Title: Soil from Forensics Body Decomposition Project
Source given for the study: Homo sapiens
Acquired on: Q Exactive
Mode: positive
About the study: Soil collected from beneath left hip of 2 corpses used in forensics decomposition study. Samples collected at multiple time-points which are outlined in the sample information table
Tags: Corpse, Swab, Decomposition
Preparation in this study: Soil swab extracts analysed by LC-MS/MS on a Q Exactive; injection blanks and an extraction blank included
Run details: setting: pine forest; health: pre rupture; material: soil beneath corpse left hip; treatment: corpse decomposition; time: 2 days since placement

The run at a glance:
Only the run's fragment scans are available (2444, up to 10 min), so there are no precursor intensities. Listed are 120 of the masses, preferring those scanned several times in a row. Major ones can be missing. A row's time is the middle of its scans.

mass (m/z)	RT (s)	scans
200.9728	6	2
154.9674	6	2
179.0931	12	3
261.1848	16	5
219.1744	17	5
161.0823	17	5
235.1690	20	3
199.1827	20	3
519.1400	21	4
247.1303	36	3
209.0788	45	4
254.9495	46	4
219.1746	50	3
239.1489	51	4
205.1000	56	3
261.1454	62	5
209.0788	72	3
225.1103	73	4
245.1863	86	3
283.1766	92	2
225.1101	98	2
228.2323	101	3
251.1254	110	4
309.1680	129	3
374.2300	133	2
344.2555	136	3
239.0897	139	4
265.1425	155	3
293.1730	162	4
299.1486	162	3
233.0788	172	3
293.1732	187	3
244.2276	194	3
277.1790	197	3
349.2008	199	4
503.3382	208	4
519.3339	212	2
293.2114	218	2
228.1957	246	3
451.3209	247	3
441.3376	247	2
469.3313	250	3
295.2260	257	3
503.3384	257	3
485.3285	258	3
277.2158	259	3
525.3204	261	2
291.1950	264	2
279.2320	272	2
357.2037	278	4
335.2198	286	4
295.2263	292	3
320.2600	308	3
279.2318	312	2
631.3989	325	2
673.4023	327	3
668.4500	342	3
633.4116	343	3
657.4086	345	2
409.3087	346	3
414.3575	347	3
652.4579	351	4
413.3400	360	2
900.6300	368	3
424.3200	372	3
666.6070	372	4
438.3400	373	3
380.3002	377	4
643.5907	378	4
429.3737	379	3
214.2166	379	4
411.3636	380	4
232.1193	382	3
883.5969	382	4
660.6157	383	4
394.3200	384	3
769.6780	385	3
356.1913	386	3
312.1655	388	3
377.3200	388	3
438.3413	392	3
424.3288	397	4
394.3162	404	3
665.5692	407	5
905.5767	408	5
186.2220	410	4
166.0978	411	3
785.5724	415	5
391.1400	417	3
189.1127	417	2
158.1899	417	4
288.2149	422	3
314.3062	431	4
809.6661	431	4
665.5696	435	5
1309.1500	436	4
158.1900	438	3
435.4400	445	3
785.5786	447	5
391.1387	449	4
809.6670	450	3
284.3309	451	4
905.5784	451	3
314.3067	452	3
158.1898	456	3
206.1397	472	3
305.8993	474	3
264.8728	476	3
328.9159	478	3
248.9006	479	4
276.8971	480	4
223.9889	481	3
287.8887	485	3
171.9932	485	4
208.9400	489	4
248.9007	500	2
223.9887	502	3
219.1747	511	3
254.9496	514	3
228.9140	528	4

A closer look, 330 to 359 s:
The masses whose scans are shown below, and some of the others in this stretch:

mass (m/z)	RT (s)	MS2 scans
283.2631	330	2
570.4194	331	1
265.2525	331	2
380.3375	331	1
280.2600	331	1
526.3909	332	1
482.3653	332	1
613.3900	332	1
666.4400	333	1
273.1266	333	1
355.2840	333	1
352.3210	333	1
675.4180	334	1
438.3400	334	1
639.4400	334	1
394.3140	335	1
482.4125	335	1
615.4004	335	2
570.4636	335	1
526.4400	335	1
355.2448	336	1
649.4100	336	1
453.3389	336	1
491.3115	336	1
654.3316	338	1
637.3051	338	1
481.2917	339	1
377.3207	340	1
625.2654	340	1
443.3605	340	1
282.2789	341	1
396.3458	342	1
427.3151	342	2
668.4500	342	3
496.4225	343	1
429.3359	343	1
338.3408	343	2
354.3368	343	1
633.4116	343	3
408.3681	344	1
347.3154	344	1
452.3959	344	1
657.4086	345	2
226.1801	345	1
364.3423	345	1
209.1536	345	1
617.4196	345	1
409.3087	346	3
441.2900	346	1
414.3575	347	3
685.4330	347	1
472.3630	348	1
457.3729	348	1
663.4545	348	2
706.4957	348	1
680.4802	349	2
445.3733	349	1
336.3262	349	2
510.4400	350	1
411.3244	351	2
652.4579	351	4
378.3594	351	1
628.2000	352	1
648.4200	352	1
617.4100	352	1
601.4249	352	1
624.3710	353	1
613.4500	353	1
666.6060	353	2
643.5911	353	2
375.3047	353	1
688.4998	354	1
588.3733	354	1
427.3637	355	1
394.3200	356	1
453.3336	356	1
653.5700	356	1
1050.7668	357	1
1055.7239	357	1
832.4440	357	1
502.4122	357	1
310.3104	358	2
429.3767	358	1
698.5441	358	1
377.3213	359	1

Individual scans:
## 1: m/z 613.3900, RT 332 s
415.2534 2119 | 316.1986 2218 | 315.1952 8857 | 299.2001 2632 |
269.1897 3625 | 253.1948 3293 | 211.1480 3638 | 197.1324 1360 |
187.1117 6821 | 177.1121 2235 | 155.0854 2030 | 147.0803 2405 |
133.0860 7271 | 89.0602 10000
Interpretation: By mass alone: 155.0854 C12H11+, 89.0602 C4H9O2+. No confident formula. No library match.

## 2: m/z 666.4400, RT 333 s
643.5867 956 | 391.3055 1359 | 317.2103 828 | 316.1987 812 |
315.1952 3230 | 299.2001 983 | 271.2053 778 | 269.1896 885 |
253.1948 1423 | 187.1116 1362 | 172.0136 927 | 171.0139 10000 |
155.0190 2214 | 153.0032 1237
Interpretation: Best ion formula, uncertain: C40H60NO7+. Another ion of the same compound would help confirm this.
Assigned peaks:
- 187.1116: C13H15O+
- 253.1948: C19H25+
- 269.1896: C19H25O+
- 271.2053: C19H27O+
- 299.2001: C20H27O2+
- 315.1952: C20H27O3+
- 317.2103: C20H29O3+
- 391.3055: C21H43O6+

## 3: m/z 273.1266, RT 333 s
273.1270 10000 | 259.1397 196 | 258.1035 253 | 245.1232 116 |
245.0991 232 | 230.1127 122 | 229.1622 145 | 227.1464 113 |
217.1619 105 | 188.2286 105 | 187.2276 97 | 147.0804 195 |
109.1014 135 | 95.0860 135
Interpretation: Best ion formula, uncertain: C20H17O+. A better scan would help confirm this.

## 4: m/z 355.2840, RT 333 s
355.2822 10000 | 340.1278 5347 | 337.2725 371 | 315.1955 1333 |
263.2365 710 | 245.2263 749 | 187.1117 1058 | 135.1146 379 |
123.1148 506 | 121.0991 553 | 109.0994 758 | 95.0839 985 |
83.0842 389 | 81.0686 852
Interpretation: Composition C21H39O4+; not identified further. A better scan would help confirm this.

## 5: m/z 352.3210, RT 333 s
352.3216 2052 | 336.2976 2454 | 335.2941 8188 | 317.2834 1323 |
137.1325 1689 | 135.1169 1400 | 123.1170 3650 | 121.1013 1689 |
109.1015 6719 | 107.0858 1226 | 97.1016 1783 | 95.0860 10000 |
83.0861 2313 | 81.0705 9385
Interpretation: Tentatively the lipid FA 22:3 (C22H38O2, [M+NH4]+).
Assigned peaks:
- 81.0705: C6H9+
- 83.0861: C6H11+
- 95.0860: C7H11+
- 97.1016: C7H13+
- 107.0858: C8H11+
- 109.1015: C8H13+
- 123.1170: C9H15+
- 135.1169: C10H15+
- 137.1325: C10H17+
- 317.2834: C22H37O+ loss of H2O + NH3
- 335.2941: C22H39O2+ loss of NH3
- 352.3216: precursor

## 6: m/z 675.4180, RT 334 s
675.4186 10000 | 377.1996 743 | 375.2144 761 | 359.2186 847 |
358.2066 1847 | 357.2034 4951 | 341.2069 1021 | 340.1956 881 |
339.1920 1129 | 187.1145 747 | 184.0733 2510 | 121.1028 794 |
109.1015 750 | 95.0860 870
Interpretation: By mass alone: 109.1015 C8H13+, 95.0860 C7H11+. No confident formula. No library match.

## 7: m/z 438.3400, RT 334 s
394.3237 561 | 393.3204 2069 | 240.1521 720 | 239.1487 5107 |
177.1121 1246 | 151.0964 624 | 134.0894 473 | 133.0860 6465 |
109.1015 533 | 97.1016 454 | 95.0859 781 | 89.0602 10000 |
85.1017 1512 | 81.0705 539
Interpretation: Mass differences fit CH3NO to 393.3204. By mass alone: 109.1015 C8H13+, 95.0859 C7H11+, 89.0602 C4H9O2+, 85.1017 C6H13+, 81.0705 C6H9+. Candidate ion formulas, none certain: C22H48NO7+, score 0.25. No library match.

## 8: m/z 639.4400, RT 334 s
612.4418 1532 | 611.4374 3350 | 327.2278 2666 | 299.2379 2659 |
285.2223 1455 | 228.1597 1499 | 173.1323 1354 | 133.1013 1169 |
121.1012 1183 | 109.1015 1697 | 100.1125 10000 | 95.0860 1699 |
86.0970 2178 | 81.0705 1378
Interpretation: By mass alone: 173.1323 C13H17+, 133.1013 C10H13+, 109.1015 C8H13+, 100.1125 C6H14N+, 95.0860 C7H11+, 86.0970 C5H12N+, 81.0705 C6H9+. No confident formula. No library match.

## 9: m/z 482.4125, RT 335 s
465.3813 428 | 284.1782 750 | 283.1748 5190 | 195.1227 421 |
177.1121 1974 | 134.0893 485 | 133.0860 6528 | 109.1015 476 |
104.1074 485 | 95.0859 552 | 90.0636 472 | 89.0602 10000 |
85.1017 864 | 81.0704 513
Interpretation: By mass alone: 95.0859 C7H11+, 89.0602 C4H9O2+, 85.1017 C6H13+, 81.0704 C6H9+. No confident formula. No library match.

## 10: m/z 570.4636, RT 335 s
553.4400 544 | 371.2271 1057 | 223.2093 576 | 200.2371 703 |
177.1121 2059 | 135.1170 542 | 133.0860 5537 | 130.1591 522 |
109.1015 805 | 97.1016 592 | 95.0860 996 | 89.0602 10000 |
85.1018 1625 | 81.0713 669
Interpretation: By mass alone: 135.1170 C10H15+, 130.1591 C8H20N+, 109.1015 C8H13+, 97.1016 C7H13+, 95.0860 C7H11+, 89.0602 C4H9O2+, 85.1018 C6H13+. No confident formula. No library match.

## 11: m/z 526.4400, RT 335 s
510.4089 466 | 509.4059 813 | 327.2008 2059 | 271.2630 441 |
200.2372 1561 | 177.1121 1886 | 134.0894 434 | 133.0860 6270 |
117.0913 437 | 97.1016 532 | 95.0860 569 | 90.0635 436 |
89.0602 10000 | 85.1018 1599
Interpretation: By mass alone: 97.1016 C7H13+, 95.0860 C7H11+, 89.0602 C4H9O2+, 85.1018 C6H13+. No confident formula. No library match.

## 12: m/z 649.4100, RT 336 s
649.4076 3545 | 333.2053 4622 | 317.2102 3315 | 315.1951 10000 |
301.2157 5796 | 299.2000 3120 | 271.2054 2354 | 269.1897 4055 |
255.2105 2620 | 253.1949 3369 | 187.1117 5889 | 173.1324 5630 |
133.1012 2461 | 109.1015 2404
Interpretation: Tentatively Eucalyptolic acid, COc1cc(C=CC(=O)OC2C(O)CC3(C)C(CCC4(C)C3CC=C3C5CC(C)(C)CCC5(C(=O)O)CCC34C)C2(C)C)ccc1O or a related isomer (C40H56O7, [M+H]+). Likely class: Prenol lipids. A better scan would help confirm this.
Assigned peaks:
- 109.1015: C8H13+
- 133.1012: C10H13+
- 173.1324: C13H17+
- 187.1117: C13H15O+
- 253.1949: C19H25+
- 255.2105: C19H27+
- 269.1897: C19H25O+
- 271.2054: C19H27O+
- 299.2000: C20H27O2+
- 301.2157: C20H29O2+
- 315.1951: C20H27O3+
- 317.2102: C20H29O3+
- 333.2053: C20H29O4+
- 649.4076: precursor

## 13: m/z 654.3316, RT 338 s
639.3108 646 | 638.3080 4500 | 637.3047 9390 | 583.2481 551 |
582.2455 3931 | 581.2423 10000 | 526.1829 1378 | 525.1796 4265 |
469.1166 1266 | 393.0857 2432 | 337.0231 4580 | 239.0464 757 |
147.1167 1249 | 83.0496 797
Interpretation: [M+NH4]+ of C33H50O8P2; best candidate, uncertain: CC(C)(C)c1ccc(OP2(=O)OCC3(CO2)COP(=O)(Oc2ccc(C(C)(C)C)cc2C(C)(C)C)OC3)c(C(C)(C)C)c1. A better scan would help confirm this.
Assigned peaks:
- 83.0496: C5H7O+
- 147.1167: C11H15+
- 239.0464: C11H12O4P+
- 337.0231: C11H15O8P2+
- 393.0857: C15H23O8P2+
- 469.1166: C21H27O8P2+
- 525.1796: C25H35O8P2+
- 581.2423: C29H43O8P2+ loss of C4H11N
- 637.3047: C33H51O8P2+ loss of NH3
Candidates for C33H50O8P2 [M+NH4]+, with the chance of each:
- CC(C)(C)c1ccc(OP2(=O)OCC3(CO2)COP(=O)(Oc2ccc(C(C)(C)C)cc2C(C)(C)C)OC3)c(C(C)(C)C)c1 60%
- none of these 40%

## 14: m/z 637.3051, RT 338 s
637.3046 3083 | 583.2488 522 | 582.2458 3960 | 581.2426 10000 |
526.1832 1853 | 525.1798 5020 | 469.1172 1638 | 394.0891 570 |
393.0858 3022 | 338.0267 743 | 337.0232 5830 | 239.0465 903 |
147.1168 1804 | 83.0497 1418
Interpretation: Comes out with scan 13, and the two masses fit one molecule, C33H50O8P2, as [M+NH4]+ there and [M+H]+ here. So this ion is probably C33H51O8P2+.
Assigned peaks:
- 83.0497: C5H7O+
- 147.1168: C11H15+
- 239.0465: C11H12O4P+
- 337.0232: C11H15O8P2+
- 393.0858: C15H23O8P2+
- 469.1172: C21H27O8P2+
- 525.1798: C25H35O8P2+
- 581.2426: C29H43O8P2+ loss of C4H8
- 637.3046: precursor

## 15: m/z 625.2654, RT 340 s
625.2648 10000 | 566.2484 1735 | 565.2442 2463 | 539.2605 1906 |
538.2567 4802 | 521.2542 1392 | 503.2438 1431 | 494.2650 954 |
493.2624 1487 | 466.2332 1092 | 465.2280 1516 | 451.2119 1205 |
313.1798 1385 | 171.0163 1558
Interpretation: Best ion formula, uncertain: C35H37N4O7+. A better scan would help confirm this.
Assigned peaks:
- 313.1798: C20H25O3+
- 466.2332: C26H32N3O5+
- 565.2442: C33H33N4O5+ loss of C2H4O2
- 625.2648: precursor

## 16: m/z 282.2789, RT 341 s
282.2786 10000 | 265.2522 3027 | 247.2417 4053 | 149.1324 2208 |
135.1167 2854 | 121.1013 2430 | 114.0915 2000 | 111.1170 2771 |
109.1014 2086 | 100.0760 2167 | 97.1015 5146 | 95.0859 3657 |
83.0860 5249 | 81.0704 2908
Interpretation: Tentatively the lipid FA 18:1 amide (C18H35NO, [M+H]+).
Assigned peaks:
- 81.0704: C6H9+
- 83.0860: C6H11+
- 95.0859: C7H11+
- 97.1015: C7H13+
- 100.0760: C5H10NO+
- 109.1014: C8H13+
- 111.1170: C8H15+
- 114.0915: C6H12NO+
- 135.1167: C10H15+
- 149.1324: C11H17+
- 247.2417: C18H31+ loss of H2O + NH3
- 265.2522: C18H33O+ loss of NH3
- 282.2786: precursor

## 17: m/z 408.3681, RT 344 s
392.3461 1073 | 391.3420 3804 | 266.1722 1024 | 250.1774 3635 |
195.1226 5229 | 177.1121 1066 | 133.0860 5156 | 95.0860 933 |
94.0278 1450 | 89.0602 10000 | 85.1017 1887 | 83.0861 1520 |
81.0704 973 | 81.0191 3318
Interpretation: Tentatively 2-[2-[2-(2-tetradecoxyethoxy)ethoxy]ethoxy]ethanol, CCCCCCCCCCCCCCOCCOCCOCCOCCO or a related isomer (C22H46O5, [M+NH4]+). Likely class: Organooxygen compounds.
Assigned peaks:
- 81.0704: C6H9+
- 83.0861: C6H11+
- 85.1017: C6H13+
- 95.0860: C7H11+
- 195.1226: C8H19O5+
- 391.3420: C22H47O5+ loss of NH3

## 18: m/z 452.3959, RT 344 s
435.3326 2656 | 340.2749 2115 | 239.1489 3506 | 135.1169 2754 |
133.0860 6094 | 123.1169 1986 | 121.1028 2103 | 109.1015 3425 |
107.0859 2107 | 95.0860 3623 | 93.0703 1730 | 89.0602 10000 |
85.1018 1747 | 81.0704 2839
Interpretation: C24H54NO6+; most likely C24H50O6 as [M+NH4]+. No structure assigned. Likely class: Organooxygen compounds. A better scan would help confirm this.
Assigned peaks:
- 81.0704: C6H9+
- 85.1018: C6H13+
- 93.0703: C7H9+
- 95.0860: C7H11+
- 107.0859: C8H11+
- 109.1015: C8H13+
- 123.1169: C9H15+
- 135.1169: C10H15+
- 239.1489: C10H23O6+
Candidates for C24H50O6 [M+NH4]+, with the chance of each:
- CCCCCCCCCCCCCCOCCOCCOCCOCCOCCO 44%
- none of these 56%

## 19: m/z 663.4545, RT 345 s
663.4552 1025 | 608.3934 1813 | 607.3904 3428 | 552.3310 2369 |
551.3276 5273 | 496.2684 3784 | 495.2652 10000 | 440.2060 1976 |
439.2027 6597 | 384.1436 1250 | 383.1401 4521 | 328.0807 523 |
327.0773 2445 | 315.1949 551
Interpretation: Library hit: Tris(2,4-di-tert-butylphenyl)phosphate; C42H63O4P; [M+H]+; CC(C)(C)c1ccc(OP(=O)(Oc2ccc(C(C)(C)C)cc2C(C)(C)C)Oc2ccc(C(C)(C)C)cc2C(C)(C)C)c(C(C)(C)C)c1. Belongs to Organic acids and derivatives > Organic phosphoric acids and derivatives.
Assigned peaks:
- 327.0773: C18H16O4P+
- 383.1401: C22H24O4P+
- 439.2027: C26H32O4P+
- 495.2652: C30H40O4P+
- 551.3276: C34H48O4P+
- 607.3904: C38H56O4P+ loss of C4H8
- 663.4552: precursor

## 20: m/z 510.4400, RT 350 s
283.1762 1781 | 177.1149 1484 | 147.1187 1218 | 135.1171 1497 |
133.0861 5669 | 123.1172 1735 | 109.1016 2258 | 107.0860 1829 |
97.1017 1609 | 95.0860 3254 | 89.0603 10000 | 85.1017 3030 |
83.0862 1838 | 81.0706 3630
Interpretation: C27H60NO7+; most likely C27H56O7 as [M+NH4]+. No structure assigned. A better scan would help confirm this.
Assigned peaks:
- 81.0706: C6H9+
- 83.0862: C6H11+
- 85.1017: C6H13+
- 95.0860: C7H11+
- 97.1017: C7H13+
- 107.0860: C8H11+
- 109.1016: C8H13+
- 123.1172: C9H15+
- 135.1171: C10H15+
- 283.1762: C12H27O7+
Candidates for C27H56O7 [M+NH4]+, with the chance of each:
- CCCCCCCCCCCCCCCOCCOCCOCCOCCOCCOCCO 41%
- none of these 59%

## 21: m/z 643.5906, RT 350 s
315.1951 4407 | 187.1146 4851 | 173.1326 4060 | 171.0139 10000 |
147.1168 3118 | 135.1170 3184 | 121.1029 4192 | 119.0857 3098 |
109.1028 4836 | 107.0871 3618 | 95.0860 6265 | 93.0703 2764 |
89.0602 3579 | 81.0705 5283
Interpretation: By mass alone: 173.1326 C13H17+, 147.1168 C11H15+, 135.1170 C10H15+, 119.0857 C9H11+, 95.0860 C7H11+, 93.0703 C7H9+, 89.0602 C4H9O2+, 81.0705 C6H9+. No confident formula. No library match.

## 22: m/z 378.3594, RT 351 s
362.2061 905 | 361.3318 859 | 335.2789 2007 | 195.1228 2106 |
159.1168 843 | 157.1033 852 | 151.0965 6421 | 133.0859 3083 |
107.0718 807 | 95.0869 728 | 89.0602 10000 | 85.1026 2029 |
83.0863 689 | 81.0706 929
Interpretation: Tentatively 2-[2-(2-pentadecoxyethoxy)ethoxy]ethanol, CCCCCCCCCCCCCCCOCCOCCOCCO or a related isomer (C21H44O4, [M+NH4]+). Likely class: Organooxygen compounds.
Assigned peaks:
- 81.0706: C6H9+
- 83.0863: C6H11+
- 151.0965: C6H15O4+
- 361.3318: C21H45O4+ loss of NH3

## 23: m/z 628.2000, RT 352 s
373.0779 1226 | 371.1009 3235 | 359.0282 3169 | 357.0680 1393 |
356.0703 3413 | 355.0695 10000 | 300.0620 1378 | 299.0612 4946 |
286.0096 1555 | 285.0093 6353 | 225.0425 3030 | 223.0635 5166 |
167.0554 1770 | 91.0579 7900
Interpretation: Likely siloxane background ion.

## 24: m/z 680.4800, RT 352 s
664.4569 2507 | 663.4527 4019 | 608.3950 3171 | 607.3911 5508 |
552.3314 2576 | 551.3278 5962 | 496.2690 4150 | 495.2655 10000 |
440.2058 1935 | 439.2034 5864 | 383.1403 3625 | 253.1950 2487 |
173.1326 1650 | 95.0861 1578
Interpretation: Comes out with scan 19, and the two masses fit one molecule, C42H63O4P, as [M+H]+ there and [M+NH4]+ here. [M+NH4]+ of C42H63O4P, probably Tris(2,4-di-tert-butylphenyl)phosphate, CC(C)(C)c1ccc(OP(=O)(Oc2ccc(C(C)(C)C)cc2C(C)(C)C)Oc2ccc(C(C)(C)C)cc2C(C)(C)C)c(C(C)(C)C)c1. Likely class: Organic phosphoric acids and derivatives.
Assigned peaks:
- 95.0861: C7H11+
- 173.1326: C13H17+
- 253.1950: C19H25+
- 383.1403: C22H24O4P+
- 439.2034: C26H32O4P+
- 495.2655: C30H40O4P+
- 551.3278: C34H48O4P+
- 607.3911: C38H56O4P+ loss of C4H11N
- 663.4527: C42H64O4P+ loss of NH3
Candidates for C42H63O4P [M+NH4]+, with the chance of each:
- Tris(2,4-di-tert-butylphenyl)phosphate, CC(C)(C)c1ccc(OP(=O)(Oc2ccc(C(C)(C)C)cc2C(C)(C)C)Oc2ccc(C(C)(C)C)cc2C(C)(C)C)c(C(C)(C)C)c1 81%
- none of these 19%

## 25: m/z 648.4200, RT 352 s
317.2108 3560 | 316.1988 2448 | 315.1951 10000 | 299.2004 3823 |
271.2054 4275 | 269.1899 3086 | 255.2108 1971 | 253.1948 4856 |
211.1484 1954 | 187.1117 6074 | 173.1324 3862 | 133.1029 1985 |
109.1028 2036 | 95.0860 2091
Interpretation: By mass alone: 173.1324 C13H17+, 95.0860 C7H11+. No confident formula. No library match.

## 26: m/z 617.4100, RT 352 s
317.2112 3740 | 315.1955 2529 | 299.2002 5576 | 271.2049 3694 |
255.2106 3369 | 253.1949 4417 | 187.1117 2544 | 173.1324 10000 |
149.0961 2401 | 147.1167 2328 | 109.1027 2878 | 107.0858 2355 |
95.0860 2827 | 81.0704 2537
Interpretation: By mass alone: 173.1324 C13H17+, 147.1167 C11H15+, 107.0858 C8H11+, 95.0860 C7H11+, 81.0704 C6H9+. Candidate ion formulas, none certain: C29H61O13+, score 0.15. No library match.

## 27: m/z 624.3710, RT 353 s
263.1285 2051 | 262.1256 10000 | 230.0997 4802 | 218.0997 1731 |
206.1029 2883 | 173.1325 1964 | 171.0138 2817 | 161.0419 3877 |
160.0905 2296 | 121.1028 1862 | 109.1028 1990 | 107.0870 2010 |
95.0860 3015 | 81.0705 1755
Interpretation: By mass alone: 173.1325 C13H17+, 95.0860 C7H11+, 81.0705 C6H9+. No confident formula. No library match.

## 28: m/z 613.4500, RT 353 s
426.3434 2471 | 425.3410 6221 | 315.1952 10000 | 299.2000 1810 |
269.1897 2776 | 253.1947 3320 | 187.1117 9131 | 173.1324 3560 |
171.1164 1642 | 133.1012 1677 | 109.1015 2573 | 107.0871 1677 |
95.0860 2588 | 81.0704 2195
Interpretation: By mass alone: 173.1324 C13H17+, 171.1164 C13H15+, 133.1012 C10H13+, 109.1015 C8H13+, 95.0860 C7H11+, 81.0704 C6H9+. No confident formula. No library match.

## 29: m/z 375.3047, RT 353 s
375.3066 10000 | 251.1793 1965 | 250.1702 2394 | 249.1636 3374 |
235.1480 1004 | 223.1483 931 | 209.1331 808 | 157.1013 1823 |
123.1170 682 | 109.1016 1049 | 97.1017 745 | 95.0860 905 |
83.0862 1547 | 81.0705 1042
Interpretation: Best ion formula, uncertain: C28H39+.
Assigned peaks:
- 81.0705: C6H9+
- 83.0862: C6H11+
- 95.0860: C7H11+
- 97.1017: C7H13+
- 109.1016: C8H13+
- 123.1170: C9H15+
- 157.1013: C12H13+
- 209.1331: C16H17+
- 223.1483: C17H19+
- 235.1480: C18H19+
- 249.1636: C19H21+
- 251.1793: C19H23+
- 375.3066: precursor

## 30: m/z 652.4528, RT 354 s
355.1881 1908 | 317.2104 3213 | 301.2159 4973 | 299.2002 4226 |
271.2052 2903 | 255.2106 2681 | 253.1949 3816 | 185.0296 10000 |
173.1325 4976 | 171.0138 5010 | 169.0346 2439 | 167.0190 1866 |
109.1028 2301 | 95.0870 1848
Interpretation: By mass alone: 173.1325 C13H17+. Candidate ion formulas, none certain: C33H67NO9P+, score 0.23. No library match.

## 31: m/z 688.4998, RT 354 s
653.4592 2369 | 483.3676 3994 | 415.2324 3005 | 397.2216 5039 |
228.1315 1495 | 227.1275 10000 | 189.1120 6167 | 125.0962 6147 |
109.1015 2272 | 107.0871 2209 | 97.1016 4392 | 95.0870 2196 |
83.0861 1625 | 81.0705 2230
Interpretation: Best ion formula, uncertain: C37H70NO10+.
Assigned peaks:
- 81.0705: C6H9+
- 83.0861: C6H11+
- 97.1016: C7H13+
- 109.1015: C8H13+
- 125.0962: C8H13O+
- 189.1120: C9H17O4+
- 227.1275: C12H19O4+
- 415.2324: C21H35O8+
- 483.3676: C28H51O6+
- 653.4592: C37H65O9+ loss of H2O + NH3

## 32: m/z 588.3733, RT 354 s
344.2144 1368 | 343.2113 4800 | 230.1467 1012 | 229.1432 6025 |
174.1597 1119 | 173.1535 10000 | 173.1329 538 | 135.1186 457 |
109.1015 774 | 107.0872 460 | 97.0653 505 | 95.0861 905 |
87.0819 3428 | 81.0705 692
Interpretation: By mass alone: 173.1329 C13H17+, 109.1015 C8H13+, 97.0653 C6H9O+, 95.0861 C7H11+, 81.0705 C6H9+. No confident formula. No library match.

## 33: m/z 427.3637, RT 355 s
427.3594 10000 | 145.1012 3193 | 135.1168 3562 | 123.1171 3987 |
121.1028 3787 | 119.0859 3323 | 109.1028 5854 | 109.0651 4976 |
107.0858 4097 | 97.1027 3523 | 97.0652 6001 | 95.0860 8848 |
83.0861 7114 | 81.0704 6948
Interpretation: By mass alone: 145.1012 C11H13+, 135.1168 C10H15+, 123.1171 C9H15+, 119.0859 C9H11+, 107.0858 C8H11+, 97.0652 C6H9O+, 95.0860 C7H11+, 83.0861 C6H11+, 81.0704 C6H9+. Candidate ion formulas, none certain: C23H47N4O3+, score 0.18. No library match.

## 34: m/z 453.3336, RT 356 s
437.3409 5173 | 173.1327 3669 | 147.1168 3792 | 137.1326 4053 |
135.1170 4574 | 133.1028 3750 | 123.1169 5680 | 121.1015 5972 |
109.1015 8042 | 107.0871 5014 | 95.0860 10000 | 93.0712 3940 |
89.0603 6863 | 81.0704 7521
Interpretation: By mass alone: 173.1327 C13H17+, 147.1168 C11H15+, 137.1326 C10H17+, 135.1170 C10H15+, 123.1169 C9H15+, 109.1015 C8H13+, 95.0860 C7H11+, 89.0603 C4H9O2+, 81.0704 C6H9+. Candidate ion formulas, none certain: C25H45N2O5+, score 0.16. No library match.

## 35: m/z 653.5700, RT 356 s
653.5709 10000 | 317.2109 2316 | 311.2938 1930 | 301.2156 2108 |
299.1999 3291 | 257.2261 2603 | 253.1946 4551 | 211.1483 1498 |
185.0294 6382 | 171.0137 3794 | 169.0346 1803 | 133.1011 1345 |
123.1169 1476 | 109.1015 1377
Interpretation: By mass alone: 133.1011 C10H13+, 123.1169 C9H15+, 109.1015 C8H13+. No confident formula. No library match.

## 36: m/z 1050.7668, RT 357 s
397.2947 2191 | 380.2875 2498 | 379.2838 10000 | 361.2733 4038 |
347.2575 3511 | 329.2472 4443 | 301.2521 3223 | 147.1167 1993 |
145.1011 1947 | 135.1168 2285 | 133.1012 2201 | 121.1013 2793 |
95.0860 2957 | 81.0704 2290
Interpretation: By mass alone: 147.1167 C11H15+, 145.1011 C11H13+, 135.1168 C10H15+, 133.1012 C10H13+, 95.0860 C7H11+, 81.0704 C6H9+. No confident formula. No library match.

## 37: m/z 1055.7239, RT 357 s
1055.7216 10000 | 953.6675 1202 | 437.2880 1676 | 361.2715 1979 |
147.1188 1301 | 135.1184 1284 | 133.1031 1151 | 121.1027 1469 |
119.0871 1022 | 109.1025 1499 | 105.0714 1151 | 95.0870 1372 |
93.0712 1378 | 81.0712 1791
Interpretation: No confident formula. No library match.

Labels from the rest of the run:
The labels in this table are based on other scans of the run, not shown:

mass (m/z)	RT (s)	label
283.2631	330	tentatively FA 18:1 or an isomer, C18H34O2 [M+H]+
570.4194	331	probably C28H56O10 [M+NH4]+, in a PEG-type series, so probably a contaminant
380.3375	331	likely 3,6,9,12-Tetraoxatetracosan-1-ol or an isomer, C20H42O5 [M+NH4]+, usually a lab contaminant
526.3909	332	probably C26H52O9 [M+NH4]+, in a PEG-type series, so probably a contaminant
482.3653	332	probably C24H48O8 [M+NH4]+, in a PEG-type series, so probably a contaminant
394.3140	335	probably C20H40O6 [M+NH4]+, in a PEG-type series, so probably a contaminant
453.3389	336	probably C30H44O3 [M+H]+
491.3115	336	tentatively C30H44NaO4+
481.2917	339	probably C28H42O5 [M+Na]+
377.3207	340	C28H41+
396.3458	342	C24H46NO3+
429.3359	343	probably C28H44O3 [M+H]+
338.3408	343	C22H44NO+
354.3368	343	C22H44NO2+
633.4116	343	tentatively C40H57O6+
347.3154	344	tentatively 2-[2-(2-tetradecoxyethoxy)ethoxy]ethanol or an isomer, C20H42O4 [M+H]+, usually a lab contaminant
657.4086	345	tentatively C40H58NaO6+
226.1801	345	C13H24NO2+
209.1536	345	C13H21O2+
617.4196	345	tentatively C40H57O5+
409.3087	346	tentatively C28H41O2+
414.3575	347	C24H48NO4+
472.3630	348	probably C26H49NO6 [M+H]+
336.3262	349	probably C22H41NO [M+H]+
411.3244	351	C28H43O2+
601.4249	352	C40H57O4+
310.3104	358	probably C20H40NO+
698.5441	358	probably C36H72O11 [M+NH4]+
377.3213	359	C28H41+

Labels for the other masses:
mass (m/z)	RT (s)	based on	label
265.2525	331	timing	probably [M+H-H2O]+ of the molecule that gives 283.2631 (tentatively FA 18:1 or an isomer)
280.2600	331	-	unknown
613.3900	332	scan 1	unknown
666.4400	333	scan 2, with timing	probably [M+NH4]+ of the molecule that gives 649.4100 (tentatively Eucalyptolic acid or an isomer)
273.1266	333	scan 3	tentatively C20H17O+
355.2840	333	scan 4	probably C21H39O4+
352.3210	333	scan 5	tentatively FA 22:3, C22H38O2 [M+NH4]+
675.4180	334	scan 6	unknown
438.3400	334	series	likely an ethoxylated polymer, one of a series 44.026 Da apart in neutral mass
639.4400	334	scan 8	unknown
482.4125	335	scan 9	unknown
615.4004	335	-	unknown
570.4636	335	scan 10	unknown
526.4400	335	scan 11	unknown
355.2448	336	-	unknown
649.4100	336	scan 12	tentatively Eucalyptolic acid or an isomer, C40H56O7 [M+H]+
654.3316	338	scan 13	tentatively CC(C)(C)c1ccc(OP2(=O)OCC3(CO2)COP(=O)(Oc2ccc(C(C)(C)C)cc2C(C)(C)C)OC3)c(C(C)(C)C)c1, C33H50O8P2 [M+NH4]+, usually a lab contaminant
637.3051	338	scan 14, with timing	probably [M+H]+ of the molecule that gives 654.3316 (C33H50O8P2), usually a lab contaminant
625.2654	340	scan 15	tentatively C35H37N4O7+
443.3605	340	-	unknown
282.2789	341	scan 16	tentatively FA 18:1 amide, C18H35NO [M+H]+, usually a lab contaminant
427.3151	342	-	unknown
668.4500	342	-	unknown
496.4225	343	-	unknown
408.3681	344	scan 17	tentatively 2-[2-[2-(2-tetradecoxyethoxy)ethoxy]ethoxy]ethanol or an isomer, C22H46O5 [M+NH4]+, usually a lab contaminant
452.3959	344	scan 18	probably C24H50O6 [M+NH4]+
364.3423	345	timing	probably [M+NH4]+ of the molecule that gives 347.3154 (tentatively 2-[2-(2-tetradecoxyethoxy)ethoxy]ethanol or an isomer), usually a lab contaminant
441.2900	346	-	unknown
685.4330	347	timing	probably [M+Na]+ of the molecule that gives 663.4545 (putatively Tris(2,4-di-tert-butylphenyl)phosphate), usually a lab contaminant
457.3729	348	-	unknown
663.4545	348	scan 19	putatively Tris(2,4-di-tert-butylphenyl)phosphate, C42H63O4P [M+H]+, usually a lab contaminant
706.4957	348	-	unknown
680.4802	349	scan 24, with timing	probably [M+NH4]+ of the molecule that gives 663.4545 (putatively Tris(2,4-di-tert-butylphenyl)phosphate), usually a lab contaminant
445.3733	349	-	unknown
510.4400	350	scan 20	probably C27H56O7 [M+NH4]+
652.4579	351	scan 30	unknown
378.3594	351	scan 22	tentatively 2-[2-(2-pentadecoxyethoxy)ethoxy]ethanol or an isomer, C21H44O4 [M+NH4]+, usually a lab contaminant
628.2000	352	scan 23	probably a siloxane background ion
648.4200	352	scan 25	unknown
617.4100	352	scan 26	unknown
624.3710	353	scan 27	unknown
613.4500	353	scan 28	unknown
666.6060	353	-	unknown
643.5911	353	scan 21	unknown
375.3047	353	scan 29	tentatively C28H39+
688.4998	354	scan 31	tentatively C37H70NO10+
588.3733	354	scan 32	unknown
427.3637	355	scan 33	unknown
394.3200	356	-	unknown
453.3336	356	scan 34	unknown
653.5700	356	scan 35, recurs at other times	unknown (perhaps background, or a peak's tail)
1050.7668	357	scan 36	unknown
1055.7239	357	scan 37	unknown
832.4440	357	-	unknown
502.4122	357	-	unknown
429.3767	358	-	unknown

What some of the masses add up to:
- At 330 s, 2 masses probably come from one molecule, tentatively FA 18:1 or an isomer (C18H34O2): 283.2631 [M+H]+ and 265.2525 [M+H-H2O]+.
- At 336 s, 2 masses probably come from one molecule, tentatively Eucalyptolic acid or an isomer (C40H56O7): 649.4100 [M+H]+ and 666.4400 [M+NH4]+.
- At 338 s, 2 masses probably come from one molecule, tentatively CC(C)(C)c1ccc(OP2(=O)OCC3(CO2)COP(=O)(Oc2ccc(C(C)(C)C)cc2C(C)(C)C)OC3)c(C(C)(C)C)c1 (C33H50O8P2), usually a lab contaminant: 654.3316 [M+NH4]+ and 637.3051 [M+H]+.
- At 344 s, 2 masses probably come from one molecule, tentatively 2-[2-(2-tetradecoxyethoxy)ethoxy]ethanol or an isomer (C20H42O4), usually a lab contaminant: 347.3154 [M+H]+ and 364.3423 [M+NH4]+.
- At 348 s, 3 masses probably come from one molecule, putatively Tris(2,4-di-tert-butylphenyl)phosphate (C42H63O4P), usually a lab contaminant: 663.4545 [M+H]+, 685.4330 [M+Na]+ and 680.4802 [M+NH4]+.